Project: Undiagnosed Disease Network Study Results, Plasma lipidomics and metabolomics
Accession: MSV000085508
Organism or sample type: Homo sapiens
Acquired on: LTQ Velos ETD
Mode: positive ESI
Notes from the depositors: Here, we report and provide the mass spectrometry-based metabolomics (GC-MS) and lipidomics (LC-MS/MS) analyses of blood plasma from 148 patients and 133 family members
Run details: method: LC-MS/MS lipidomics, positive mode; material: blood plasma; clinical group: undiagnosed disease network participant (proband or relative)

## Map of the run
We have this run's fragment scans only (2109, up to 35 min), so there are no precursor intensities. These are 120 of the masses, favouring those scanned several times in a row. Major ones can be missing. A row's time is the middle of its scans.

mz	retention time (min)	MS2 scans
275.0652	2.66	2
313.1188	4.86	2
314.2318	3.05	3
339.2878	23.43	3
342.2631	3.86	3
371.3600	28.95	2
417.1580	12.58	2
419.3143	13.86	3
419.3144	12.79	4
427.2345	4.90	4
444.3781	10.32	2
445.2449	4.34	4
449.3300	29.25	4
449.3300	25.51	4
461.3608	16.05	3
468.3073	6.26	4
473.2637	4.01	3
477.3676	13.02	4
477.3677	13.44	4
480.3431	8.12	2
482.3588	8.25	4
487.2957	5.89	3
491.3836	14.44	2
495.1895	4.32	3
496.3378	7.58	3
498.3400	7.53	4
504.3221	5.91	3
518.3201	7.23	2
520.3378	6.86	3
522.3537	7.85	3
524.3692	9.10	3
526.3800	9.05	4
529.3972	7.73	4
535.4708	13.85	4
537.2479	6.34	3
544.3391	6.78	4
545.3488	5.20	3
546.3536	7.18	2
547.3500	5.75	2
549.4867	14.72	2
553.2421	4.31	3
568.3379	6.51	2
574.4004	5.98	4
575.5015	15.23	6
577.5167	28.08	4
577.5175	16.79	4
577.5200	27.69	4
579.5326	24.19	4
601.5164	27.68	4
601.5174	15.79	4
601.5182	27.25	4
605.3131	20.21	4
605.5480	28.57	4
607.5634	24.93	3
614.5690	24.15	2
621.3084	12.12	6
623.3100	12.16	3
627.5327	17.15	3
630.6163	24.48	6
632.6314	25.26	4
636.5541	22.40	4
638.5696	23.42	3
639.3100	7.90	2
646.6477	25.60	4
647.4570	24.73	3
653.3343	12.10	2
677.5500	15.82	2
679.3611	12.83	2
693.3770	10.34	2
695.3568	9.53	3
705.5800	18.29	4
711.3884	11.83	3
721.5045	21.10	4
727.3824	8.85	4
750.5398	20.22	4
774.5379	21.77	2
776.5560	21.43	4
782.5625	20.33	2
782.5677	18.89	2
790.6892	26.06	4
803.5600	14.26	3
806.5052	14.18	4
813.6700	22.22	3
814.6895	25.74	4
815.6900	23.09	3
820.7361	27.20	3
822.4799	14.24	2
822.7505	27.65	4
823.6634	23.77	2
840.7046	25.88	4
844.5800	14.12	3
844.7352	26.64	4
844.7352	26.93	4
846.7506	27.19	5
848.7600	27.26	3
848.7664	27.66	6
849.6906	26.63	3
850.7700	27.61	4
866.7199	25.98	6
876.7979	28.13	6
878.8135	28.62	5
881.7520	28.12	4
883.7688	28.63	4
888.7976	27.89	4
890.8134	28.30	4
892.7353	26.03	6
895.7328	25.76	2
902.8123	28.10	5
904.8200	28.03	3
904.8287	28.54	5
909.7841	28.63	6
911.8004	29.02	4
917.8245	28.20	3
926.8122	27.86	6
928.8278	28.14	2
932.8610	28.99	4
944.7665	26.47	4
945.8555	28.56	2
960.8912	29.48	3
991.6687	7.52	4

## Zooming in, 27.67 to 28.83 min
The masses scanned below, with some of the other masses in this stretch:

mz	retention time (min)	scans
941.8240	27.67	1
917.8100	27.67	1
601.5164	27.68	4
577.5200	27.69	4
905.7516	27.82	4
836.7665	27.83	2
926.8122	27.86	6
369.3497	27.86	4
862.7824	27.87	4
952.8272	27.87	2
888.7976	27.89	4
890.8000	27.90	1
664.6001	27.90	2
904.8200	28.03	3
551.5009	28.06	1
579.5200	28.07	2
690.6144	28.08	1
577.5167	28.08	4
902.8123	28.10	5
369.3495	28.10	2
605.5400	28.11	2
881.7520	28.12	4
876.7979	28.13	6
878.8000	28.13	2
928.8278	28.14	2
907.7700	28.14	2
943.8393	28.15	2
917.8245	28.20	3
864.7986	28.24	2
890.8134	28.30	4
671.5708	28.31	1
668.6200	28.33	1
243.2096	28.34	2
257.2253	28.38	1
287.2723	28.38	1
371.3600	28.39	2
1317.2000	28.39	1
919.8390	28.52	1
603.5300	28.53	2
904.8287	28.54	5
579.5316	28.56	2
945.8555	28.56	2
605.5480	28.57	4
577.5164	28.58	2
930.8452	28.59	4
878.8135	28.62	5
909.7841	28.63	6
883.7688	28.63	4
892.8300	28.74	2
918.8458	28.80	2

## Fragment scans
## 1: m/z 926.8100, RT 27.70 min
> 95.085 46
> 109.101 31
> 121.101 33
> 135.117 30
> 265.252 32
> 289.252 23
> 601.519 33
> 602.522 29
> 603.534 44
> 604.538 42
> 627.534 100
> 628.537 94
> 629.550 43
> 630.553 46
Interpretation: [M+NH4]+ of TG 56:5, C59H104O6 (rule-based lipid annotation). Sum composition; the individual chains are not resolved.
Peak formulas, by exact mass:
- 95.085 C7H11+
- 109.101 C8H13+
- 121.101 C9H13+
- 135.117 C10H15+
- 265.252 C18H33O+
- 289.252 C20H33O+
- 601.519 C39H69O4+
- 603.534 C39H71O4+
- 627.534 C41H71O4+
- 629.550 C41H73O4+

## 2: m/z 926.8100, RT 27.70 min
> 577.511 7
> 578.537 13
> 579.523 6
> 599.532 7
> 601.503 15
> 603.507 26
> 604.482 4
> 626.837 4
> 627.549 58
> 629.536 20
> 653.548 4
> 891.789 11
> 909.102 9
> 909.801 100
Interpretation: Best ion formula, uncertain: C59H108NO6+. This scan alone may not settle the call. Some main peaks are unassigned, so the spectrum may be mixed.

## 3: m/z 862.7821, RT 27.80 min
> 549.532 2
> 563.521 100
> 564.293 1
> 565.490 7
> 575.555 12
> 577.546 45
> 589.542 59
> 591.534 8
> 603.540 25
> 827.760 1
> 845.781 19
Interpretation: Best ion formula, uncertain: C54H104NO6+.

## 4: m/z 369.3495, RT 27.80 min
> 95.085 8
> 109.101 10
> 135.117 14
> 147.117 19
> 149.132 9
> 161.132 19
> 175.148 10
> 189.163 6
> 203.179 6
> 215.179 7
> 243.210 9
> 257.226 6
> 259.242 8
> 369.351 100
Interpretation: The ion is C27H45+. Likely class: Steroids and steroid derivatives.
Peak formulas, by exact mass:
- 95.085 C7H11+
- 109.101 C8H13+
- 135.117 C10H15+
- 147.117 C11H15+
- 149.132 C11H17+
- 161.132 C12H17+
- 175.148 C13H19+ (loss of C14H26)
- 189.163 C14H21+ (loss of C13H24)
- 203.179 C15H23+ (loss of C12H22)
- 215.179 C16H23+ (loss of C11H22)
- 243.210 C18H27+ (loss of C9H18)
- 257.226 C19H29+ (loss of C8H16)
- 259.242 C19H31+ (loss of C8H14)
- 369.351 precursor

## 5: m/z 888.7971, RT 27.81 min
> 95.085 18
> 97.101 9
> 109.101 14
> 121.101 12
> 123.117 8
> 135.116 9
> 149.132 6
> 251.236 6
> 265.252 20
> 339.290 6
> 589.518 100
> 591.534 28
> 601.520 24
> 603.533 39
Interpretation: Lipid: TG 53:3 (C56H102O6, [M+NH4]+). Sum composition; the individual chains are not resolved.
Peak formulas, by exact mass:
- 95.085 C7H11+
- 97.101 C7H13+
- 109.101 C8H13+
- 121.101 C9H13+
- 123.117 C9H15+
- 135.116 C10H15+
- 149.132 C11H17+
- 251.236 C17H31O+
- 265.252 C18H33O+
- 339.290 C21H39O3+
- 589.518 C38H69O4+
- 591.534 C38H71O4+
- 601.520 C39H69O4+
- 603.533 C39H71O4+

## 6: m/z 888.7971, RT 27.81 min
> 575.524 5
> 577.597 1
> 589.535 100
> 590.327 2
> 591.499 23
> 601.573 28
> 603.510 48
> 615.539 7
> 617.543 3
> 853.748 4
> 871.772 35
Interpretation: Best ion formula, uncertain: C56H106NO6+.

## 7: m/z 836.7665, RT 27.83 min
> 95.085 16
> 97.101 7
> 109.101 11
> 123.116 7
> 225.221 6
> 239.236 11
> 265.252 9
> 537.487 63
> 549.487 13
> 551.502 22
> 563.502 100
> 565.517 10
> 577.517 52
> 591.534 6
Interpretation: triacylglycerol; TG 49:1; C52H98O6; [M+NH4]+. Only the total of carbons and double bonds is known.
Peak formulas, by exact mass:
- 95.085 C7H11+
- 97.101 C7H13+
- 109.101 C8H13+
- 123.116 C9H15+
- 225.221 C15H29O+
- 239.236 C16H31O+
- 265.252 C18H33O+
- 537.487 C34H65O4+
- 549.487 C35H65O4+
- 551.502 C35H67O4+
- 563.502 C36H67O4+
- 565.517 C36H69O4+
- 577.517 C37H69O4+
- 591.534 C38H71O4+

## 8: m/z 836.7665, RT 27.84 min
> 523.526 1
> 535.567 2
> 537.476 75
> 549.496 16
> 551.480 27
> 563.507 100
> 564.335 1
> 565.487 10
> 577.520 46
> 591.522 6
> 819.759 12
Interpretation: The ion is C52H102NO6+.

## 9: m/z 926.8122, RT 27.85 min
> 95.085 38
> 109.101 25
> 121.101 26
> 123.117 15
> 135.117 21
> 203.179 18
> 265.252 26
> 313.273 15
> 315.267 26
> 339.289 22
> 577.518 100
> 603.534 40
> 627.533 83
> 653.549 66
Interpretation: Lipid: TG 56:5 (C59H104O6, [M+NH4]+).
Peak formulas, by exact mass:
- 95.085 C7H11+
- 109.101 C8H13+
- 121.101 C9H13+
- 123.117 C9H15+
- 135.117 C10H15+
- 203.179 C15H23+
- 265.252 C18H33O+
- 313.273 C19H37O3+
- 315.267 C22H35O+
- 339.289 C21H39O3+
- 577.518 C37H69O4+
- 603.534 C39H71O4+
- 627.533 C41H71O4+
- 653.549 C43H73O4+

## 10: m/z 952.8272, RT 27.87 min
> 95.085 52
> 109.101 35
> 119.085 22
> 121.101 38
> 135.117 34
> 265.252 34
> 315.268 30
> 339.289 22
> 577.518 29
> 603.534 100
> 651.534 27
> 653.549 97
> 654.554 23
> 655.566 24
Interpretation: [M+NH4]+ of TG 58:6, C61H106O6 (rule-based lipid annotation).
Peak formulas, by exact mass:
- 95.085 C7H11+
- 109.101 C8H13+
- 119.085 C9H11+
- 121.101 C9H13+
- 135.117 C10H15+
- 265.252 C18H33O+
- 315.268 C22H35O+
- 339.289 C21H39O3+
- 577.518 C37H69O4+
- 603.534 C39H71O4+
- 651.534 C43H71O4+
- 653.549 C43H73O4+
- 655.566 C43H75O4+

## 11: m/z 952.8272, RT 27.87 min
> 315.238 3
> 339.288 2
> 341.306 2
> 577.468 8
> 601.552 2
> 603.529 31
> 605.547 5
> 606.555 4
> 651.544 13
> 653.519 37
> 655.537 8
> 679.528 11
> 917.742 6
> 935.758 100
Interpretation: Best ion formula, uncertain: C61H110NO6+. Some main peaks are unassigned, so the spectrum may be mixed.

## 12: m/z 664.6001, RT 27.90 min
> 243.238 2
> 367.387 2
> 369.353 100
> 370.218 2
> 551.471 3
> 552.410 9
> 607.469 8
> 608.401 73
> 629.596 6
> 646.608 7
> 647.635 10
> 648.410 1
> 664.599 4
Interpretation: cholesteryl ester; CE 18:3; C45H74O2; [M+NH4]+.

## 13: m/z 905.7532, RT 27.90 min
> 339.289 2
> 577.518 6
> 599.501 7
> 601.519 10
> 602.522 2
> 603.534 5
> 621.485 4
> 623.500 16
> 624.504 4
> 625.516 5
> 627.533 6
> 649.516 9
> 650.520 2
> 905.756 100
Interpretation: Likely formula C57H102O6 ([M+Na]+, ion C57H102NaO6+). Likely class: Glycerolipids.
Peak formulas, by exact mass:
- 339.289 C21H39O3+
- 577.518 C37H69O4+
- 601.519 C39H69O4+
- 603.534 C39H71O4+
- 621.485 C39H66NaO4+
- 649.516 C41H70NaO4+
- 905.756 precursor

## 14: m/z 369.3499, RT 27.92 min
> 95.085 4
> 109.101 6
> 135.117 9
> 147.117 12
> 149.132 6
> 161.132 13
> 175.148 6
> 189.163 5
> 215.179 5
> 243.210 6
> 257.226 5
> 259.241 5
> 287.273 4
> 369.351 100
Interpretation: The ion is C27H45+. Likely class: Steroids and steroid derivatives.
Peak formulas, by exact mass:
- 95.085 C7H11+
- 109.101 C8H13+
- 135.117 C10H15+
- 147.117 C11H15+
- 149.132 C11H17+
- 161.132 C12H17+
- 175.148 C13H19+ (loss of C14H26)
- 189.163 C14H21+ (loss of C13H24)
- 215.179 C16H23+ (loss of C11H22)
- 243.210 C18H27+ (loss of C9H18)
- 257.226 C19H29+ (loss of C8H16)
- 259.241 C19H31+ (loss of C8H14)
- 287.273 C21H35+ (loss of C6H10)
- 369.351 precursor

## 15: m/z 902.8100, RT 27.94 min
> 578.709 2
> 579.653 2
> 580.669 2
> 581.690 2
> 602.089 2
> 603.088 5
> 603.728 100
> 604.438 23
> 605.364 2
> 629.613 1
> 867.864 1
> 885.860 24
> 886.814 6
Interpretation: Best ion formula, uncertain: C57H108NO6+. This scan alone may not settle the call.

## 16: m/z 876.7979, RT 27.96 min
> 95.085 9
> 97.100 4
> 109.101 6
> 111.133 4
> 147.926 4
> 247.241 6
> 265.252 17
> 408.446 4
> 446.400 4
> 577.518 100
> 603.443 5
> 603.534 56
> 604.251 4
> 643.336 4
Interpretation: triacylglycerol; TG 52:2; C55H102O6; [M+NH4]+.
Peak formulas, by exact mass:
- 95.085 C7H11+
- 109.101 C8H13+
- 247.241 C18H31+
- 265.252 C18H33O+
- 577.518 C37H69O4+
- 603.534 C39H71O4+

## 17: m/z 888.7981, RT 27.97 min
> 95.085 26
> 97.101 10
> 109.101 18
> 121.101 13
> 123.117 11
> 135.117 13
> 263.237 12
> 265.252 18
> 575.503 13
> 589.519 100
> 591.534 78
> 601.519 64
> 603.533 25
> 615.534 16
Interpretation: [M+NH4]+ of TG 53:3, C56H102O6 (rule-based lipid annotation).
Peak formulas, by exact mass:
- 95.085 C7H11+
- 97.101 C7H13+
- 109.101 C8H13+
- 121.101 C9H13+
- 123.117 C9H15+
- 135.117 C10H15+
- 263.237 C18H31O+
- 265.252 C18H33O+
- 575.503 C37H67O4+
- 589.519 C38H69O4+
- 591.534 C38H71O4+
- 601.519 C39H69O4+
- 603.533 C39H71O4+
- 615.534 C40H71O4+

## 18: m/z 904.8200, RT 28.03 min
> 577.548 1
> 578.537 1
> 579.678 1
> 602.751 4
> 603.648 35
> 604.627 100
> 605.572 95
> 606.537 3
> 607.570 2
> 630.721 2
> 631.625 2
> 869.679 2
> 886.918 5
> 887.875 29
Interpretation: Best ion formula, uncertain: C57H108NO6+. The selected precursor is its M+2 isotope peak.

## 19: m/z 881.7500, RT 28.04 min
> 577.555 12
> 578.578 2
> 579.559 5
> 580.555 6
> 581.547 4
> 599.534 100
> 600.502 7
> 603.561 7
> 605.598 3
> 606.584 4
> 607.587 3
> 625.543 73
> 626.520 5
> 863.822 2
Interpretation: Comes out with scan 16, and together they fit one molecule, C55H102O6, as [M+NH4]+ there and [M+Na]+ here. So this ion is probably C55H102NaO6+.
Peak formulas, by exact mass:
- 577.555 C38H73O3+
- 581.547 C37H73O4+
- 599.534 C38H72NaO3+

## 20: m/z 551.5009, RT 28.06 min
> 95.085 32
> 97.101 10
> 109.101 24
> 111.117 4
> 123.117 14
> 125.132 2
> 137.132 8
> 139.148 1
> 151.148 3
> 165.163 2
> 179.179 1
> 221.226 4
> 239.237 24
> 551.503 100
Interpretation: The ion is C35H67O4+. Likely class: Glycerolipids.
Peak formulas, by exact mass:
- 95.085 C7H11+
- 97.101 C7H13+
- 109.101 C8H13+
- 111.117 C8H15+
- 123.117 C9H15+
- 125.132 C9H17+
- 137.132 C10H17+
- 151.148 C11H19+
- 165.163 C12H21+
- 221.226 C16H29+
- 239.237 C16H31O+
- 551.503 precursor

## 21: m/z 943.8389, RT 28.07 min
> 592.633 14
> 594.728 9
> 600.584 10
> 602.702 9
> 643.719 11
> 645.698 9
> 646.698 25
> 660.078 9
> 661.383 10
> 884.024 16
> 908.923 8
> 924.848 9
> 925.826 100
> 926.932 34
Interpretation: Best ion formula, uncertain: C59H111N2O6+. Another ion of the same compound would help confirm this.

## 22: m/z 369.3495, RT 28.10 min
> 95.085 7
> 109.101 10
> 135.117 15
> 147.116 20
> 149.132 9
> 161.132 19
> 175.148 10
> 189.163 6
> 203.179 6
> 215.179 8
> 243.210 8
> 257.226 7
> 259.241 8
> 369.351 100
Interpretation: The ion is C27H45+. Likely class: Steroids and steroid derivatives.
Peak formulas, by exact mass:
- 95.085 C7H11+
- 109.101 C8H13+
- 135.117 C10H15+
- 147.116 C11H15+
- 149.132 C11H17+
- 161.132 C12H17+
- 175.148 C13H19+ (loss of C14H26)
- 189.163 C14H21+ (loss of C13H24)
- 203.179 C15H23+ (loss of C12H22)
- 215.179 C16H23+ (loss of C11H22)
- 243.210 C18H27+ (loss of C9H18)
- 257.226 C19H29+ (loss of C8H16)
- 259.241 C19H31+ (loss of C8H14)
- 369.351 precursor

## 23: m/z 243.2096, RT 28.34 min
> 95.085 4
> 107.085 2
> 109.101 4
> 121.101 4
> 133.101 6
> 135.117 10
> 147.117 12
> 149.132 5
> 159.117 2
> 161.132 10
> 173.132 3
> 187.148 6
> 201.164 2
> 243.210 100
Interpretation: The ion is C18H27+.
Peak formulas, by exact mass:
- 95.085 C7H11+ (loss of C11H16)
- 107.085 C8H11+ (loss of C10H16)
- 109.101 C8H13+ (loss of C10H14)
- 121.101 C9H13+ (loss of C9H14)
- 133.101 C10H13+ (loss of C8H14)
- 135.117 C10H15+ (loss of C8H12)
- 147.117 C11H15+ (loss of C7H12)
- 149.132 C11H17+ (loss of C7H10)
- 159.117 C12H15+ (loss of C6H12)
- 161.132 C12H17+ (loss of C6H10)
- 173.132 C13H17+ (loss of C5H10)
- 187.148 C14H19+ (loss of C4H8)
- 201.164 C15H21+ (loss of C3H6)
- 243.210 precursor

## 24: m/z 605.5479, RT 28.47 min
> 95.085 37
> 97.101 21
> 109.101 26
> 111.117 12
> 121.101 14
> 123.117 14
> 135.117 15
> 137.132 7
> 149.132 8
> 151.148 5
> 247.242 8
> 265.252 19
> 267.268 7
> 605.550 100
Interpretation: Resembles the [M+H-H2O]+ spectrum of DG 34:1 (m/z 577.5190); the precursor differs by +C2H4. That gives C39H73O4+. The formula is firmer than the structure.
Peak formulas, by exact mass:
- 95.085 C7H11+
- 97.101 C7H13+
- 109.101 C8H13+
- 111.117 C8H15+
- 121.101 C9H13+
- 123.117 C9H15+
- 135.117 C10H15+
- 137.132 C10H17+
- 149.132 C11H17+
- 151.148 C11H19+
- 247.242 C18H31+
- 265.252 C18H33O+
- 267.268 C18H35O+
- 605.550 precursor

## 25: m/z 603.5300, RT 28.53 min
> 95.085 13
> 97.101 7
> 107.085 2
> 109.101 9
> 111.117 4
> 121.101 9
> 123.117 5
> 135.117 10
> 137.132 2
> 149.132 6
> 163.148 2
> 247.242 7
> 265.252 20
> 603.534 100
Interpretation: The ion is C39H71O4+. Likely class: Glycerolipids.
Peak formulas, by exact mass:
- 95.085 C7H11+
- 97.101 C7H13+
- 107.085 C8H11+
- 109.101 C8H13+
- 111.117 C8H15+
- 121.101 C9H13+
- 123.117 C9H15+
- 135.117 C10H15+
- 137.132 C10H17+
- 149.132 C11H17+
- 163.148 C12H19+
- 247.242 C18H31+
- 265.252 C18H33O+
- 603.534 precursor

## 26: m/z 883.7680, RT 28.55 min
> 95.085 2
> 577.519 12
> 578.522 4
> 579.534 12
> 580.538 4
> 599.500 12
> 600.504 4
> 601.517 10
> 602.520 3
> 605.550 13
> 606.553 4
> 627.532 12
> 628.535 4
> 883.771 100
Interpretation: Likely formula C55H104O6 ([M+Na]+, ion C55H104NaO6+). Likely class: Glycerolipids.
Peak formulas, by exact mass:
- 95.085 C7H11+
- 577.519 C37H69O4+
- 579.534 C37H71O4+
- 599.500 C37H68NaO4+
- 605.550 C39H73O4+
- 627.532 C39H72NaO4+
- 883.771 precursor

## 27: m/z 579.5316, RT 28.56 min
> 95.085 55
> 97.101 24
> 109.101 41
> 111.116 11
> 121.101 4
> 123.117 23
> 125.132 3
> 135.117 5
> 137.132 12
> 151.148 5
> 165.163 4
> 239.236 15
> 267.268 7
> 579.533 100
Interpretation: Best ion formula, uncertain: C37H71O4+.
Peak formulas, by exact mass:
- 95.085 C7H11+
- 97.101 C7H13+
- 109.101 C8H13+
- 111.116 C8H15+
- 121.101 C9H13+
- 123.117 C9H15+
- 125.132 C9H17+
- 135.117 C10H15+
- 137.132 C10H17+
- 151.148 C11H19+
- 165.163 C12H21+
- 239.236 C16H31O+
- 267.268 C18H35O+
- 579.533 precursor

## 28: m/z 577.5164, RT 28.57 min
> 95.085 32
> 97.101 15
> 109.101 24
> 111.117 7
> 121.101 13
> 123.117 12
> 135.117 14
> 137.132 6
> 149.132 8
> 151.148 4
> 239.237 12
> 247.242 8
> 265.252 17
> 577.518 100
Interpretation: The ion is C37H69O4+. Likely class: Glycerolipids.
Peak formulas, by exact mass:
- 95.085 C7H11+
- 97.101 C7H13+
- 109.101 C8H13+
- 111.117 C8H15+
- 121.101 C9H13+
- 123.117 C9H15+
- 135.117 C10H15+
- 137.132 C10H17+
- 149.132 C11H17+
- 151.148 C11H19+
- 239.237 C16H31O+
- 247.242 C18H31+
- 265.252 C18H33O+
- 577.518 precursor

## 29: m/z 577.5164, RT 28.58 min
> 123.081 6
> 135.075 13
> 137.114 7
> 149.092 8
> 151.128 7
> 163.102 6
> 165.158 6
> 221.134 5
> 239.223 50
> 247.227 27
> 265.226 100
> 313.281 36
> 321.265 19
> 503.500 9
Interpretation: The ion is C37H69O4+. This scan alone may not settle the call.

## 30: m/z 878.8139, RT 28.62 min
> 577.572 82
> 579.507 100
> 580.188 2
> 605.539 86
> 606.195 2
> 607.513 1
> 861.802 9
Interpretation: Comes out with scan 26, and together they fit one molecule, C55H104O6, as [M+Na]+ there and [M+NH4]+ here. That would make the ion C55H108NO6+.

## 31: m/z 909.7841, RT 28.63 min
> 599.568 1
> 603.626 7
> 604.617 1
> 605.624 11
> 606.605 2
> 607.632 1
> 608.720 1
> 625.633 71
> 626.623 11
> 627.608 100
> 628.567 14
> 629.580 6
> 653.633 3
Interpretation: The ion is C57H106NaO6+. This scan alone may not settle the call.

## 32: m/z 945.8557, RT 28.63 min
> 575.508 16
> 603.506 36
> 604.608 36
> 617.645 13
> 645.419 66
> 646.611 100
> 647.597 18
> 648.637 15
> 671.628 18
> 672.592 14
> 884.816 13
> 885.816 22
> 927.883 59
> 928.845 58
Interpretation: The ion is C59H113N2O6+. Another ion of the same compound would help confirm this.

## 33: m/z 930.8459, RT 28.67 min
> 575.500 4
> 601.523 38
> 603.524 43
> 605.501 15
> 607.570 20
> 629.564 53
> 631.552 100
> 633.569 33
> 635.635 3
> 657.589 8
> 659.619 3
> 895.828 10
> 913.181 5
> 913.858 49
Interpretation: The ion is C59H112NO6+.

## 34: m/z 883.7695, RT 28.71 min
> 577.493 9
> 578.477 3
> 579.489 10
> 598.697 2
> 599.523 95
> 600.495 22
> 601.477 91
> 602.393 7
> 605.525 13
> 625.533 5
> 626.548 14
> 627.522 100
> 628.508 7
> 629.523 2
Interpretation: The ion is C55H104NaO6+. Likely class: Glycerolipids. This scan alone may not settle the call.
Peak formulas, by exact mass:
- 599.523 C36H71O6+
- 601.477 C36H66NaO5+

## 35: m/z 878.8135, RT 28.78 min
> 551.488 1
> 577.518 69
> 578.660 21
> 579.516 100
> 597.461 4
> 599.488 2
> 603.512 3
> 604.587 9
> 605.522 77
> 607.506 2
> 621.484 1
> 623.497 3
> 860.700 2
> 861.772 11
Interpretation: This mass peaks at the same time as that of scan 26, and together they fit one molecule, C55H104O6, as [M+Na]+ there and [M+NH4]+ here. The ion is then C55H108NO6+.

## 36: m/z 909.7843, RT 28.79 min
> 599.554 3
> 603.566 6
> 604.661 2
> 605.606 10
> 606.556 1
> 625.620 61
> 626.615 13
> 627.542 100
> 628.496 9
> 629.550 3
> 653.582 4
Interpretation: The ion is C57H106NaO6+. This scan alone may not settle the call.

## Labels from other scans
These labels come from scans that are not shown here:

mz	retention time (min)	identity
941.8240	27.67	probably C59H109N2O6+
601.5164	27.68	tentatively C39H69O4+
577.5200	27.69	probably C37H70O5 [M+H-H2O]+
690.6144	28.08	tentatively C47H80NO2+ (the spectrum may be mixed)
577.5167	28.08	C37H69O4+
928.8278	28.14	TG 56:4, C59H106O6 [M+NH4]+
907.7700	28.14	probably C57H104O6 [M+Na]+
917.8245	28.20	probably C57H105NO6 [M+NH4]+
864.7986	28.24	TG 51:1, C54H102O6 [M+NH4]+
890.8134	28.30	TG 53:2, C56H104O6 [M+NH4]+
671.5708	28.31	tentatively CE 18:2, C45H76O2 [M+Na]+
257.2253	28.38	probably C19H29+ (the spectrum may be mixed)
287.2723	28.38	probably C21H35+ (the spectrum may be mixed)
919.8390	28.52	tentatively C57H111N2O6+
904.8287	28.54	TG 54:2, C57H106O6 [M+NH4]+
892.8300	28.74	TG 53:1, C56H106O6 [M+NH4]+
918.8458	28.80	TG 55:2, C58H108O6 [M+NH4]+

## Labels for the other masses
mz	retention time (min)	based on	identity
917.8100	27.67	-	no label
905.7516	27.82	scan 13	probably C57H102O6 [M+Na]+
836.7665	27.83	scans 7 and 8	TG 49:1, C52H98O6 [M+NH4]+
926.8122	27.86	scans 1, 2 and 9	TG 56:5, C59H104O6 [M+NH4]+
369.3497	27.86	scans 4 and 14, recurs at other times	C27H45+ (perhaps background, or a peak's tail)
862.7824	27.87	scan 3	tentatively C54H104NO6+
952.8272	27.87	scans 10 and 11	TG 58:6, C61H106O6 [M+NH4]+
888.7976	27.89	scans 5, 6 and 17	TG 53:3, C56H102O6 [M+NH4]+
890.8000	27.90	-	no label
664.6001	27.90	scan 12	CE 18:3, C45H74O2 [M+NH4]+
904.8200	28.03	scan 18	perhaps an isotope peak of C57H108NO6+
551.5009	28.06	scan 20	C35H67O4+
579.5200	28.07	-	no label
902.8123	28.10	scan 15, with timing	probably [M+NH4]+ of the molecule that gives 907.7700 (C57H104O6)
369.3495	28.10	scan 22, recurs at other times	C27H45+ (perhaps background, or a peak's tail)
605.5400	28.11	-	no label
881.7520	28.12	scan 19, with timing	probably [M+Na]+ of the molecule that gives 876.7979 (TG 52:2)
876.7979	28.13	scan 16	TG 52:2, C55H102O6 [M+NH4]+
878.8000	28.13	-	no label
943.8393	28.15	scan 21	tentatively C59H111N2O6+
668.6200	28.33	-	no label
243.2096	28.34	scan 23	C18H27+
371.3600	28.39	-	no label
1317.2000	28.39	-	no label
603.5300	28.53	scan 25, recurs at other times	C39H71O4+ (perhaps background, or a peak's tail)
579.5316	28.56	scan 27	tentatively C37H71O4+
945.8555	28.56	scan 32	probably C59H113N2O6+
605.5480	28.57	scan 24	C39H73O4+
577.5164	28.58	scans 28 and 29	C37H69O4+
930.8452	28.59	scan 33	probably C59H112NO6+
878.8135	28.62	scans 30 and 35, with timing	probably [M+NH4]+ of the molecule that gives 883.7688 (C55H104O6)
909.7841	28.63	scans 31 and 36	probably C57H106NaO6+
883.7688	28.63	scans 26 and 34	probably C55H104O6 [M+Na]+

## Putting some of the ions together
- At 28.13 min, 2 masses probably come from one molecule, TG 52:2 (C55H102O6): 876.7979 [M+NH4]+ and 881.7520 [M+Na]+.
- At 28.14 min, 2 masses probably come from one molecule, C57H104O6: 907.7700 [M+Na]+ and 902.8123 [M+NH4]+.
- At 28.63 min, 2 masses probably come from one molecule, C55H104O6: 883.7688 [M+Na]+ and 878.8135 [M+NH4]+.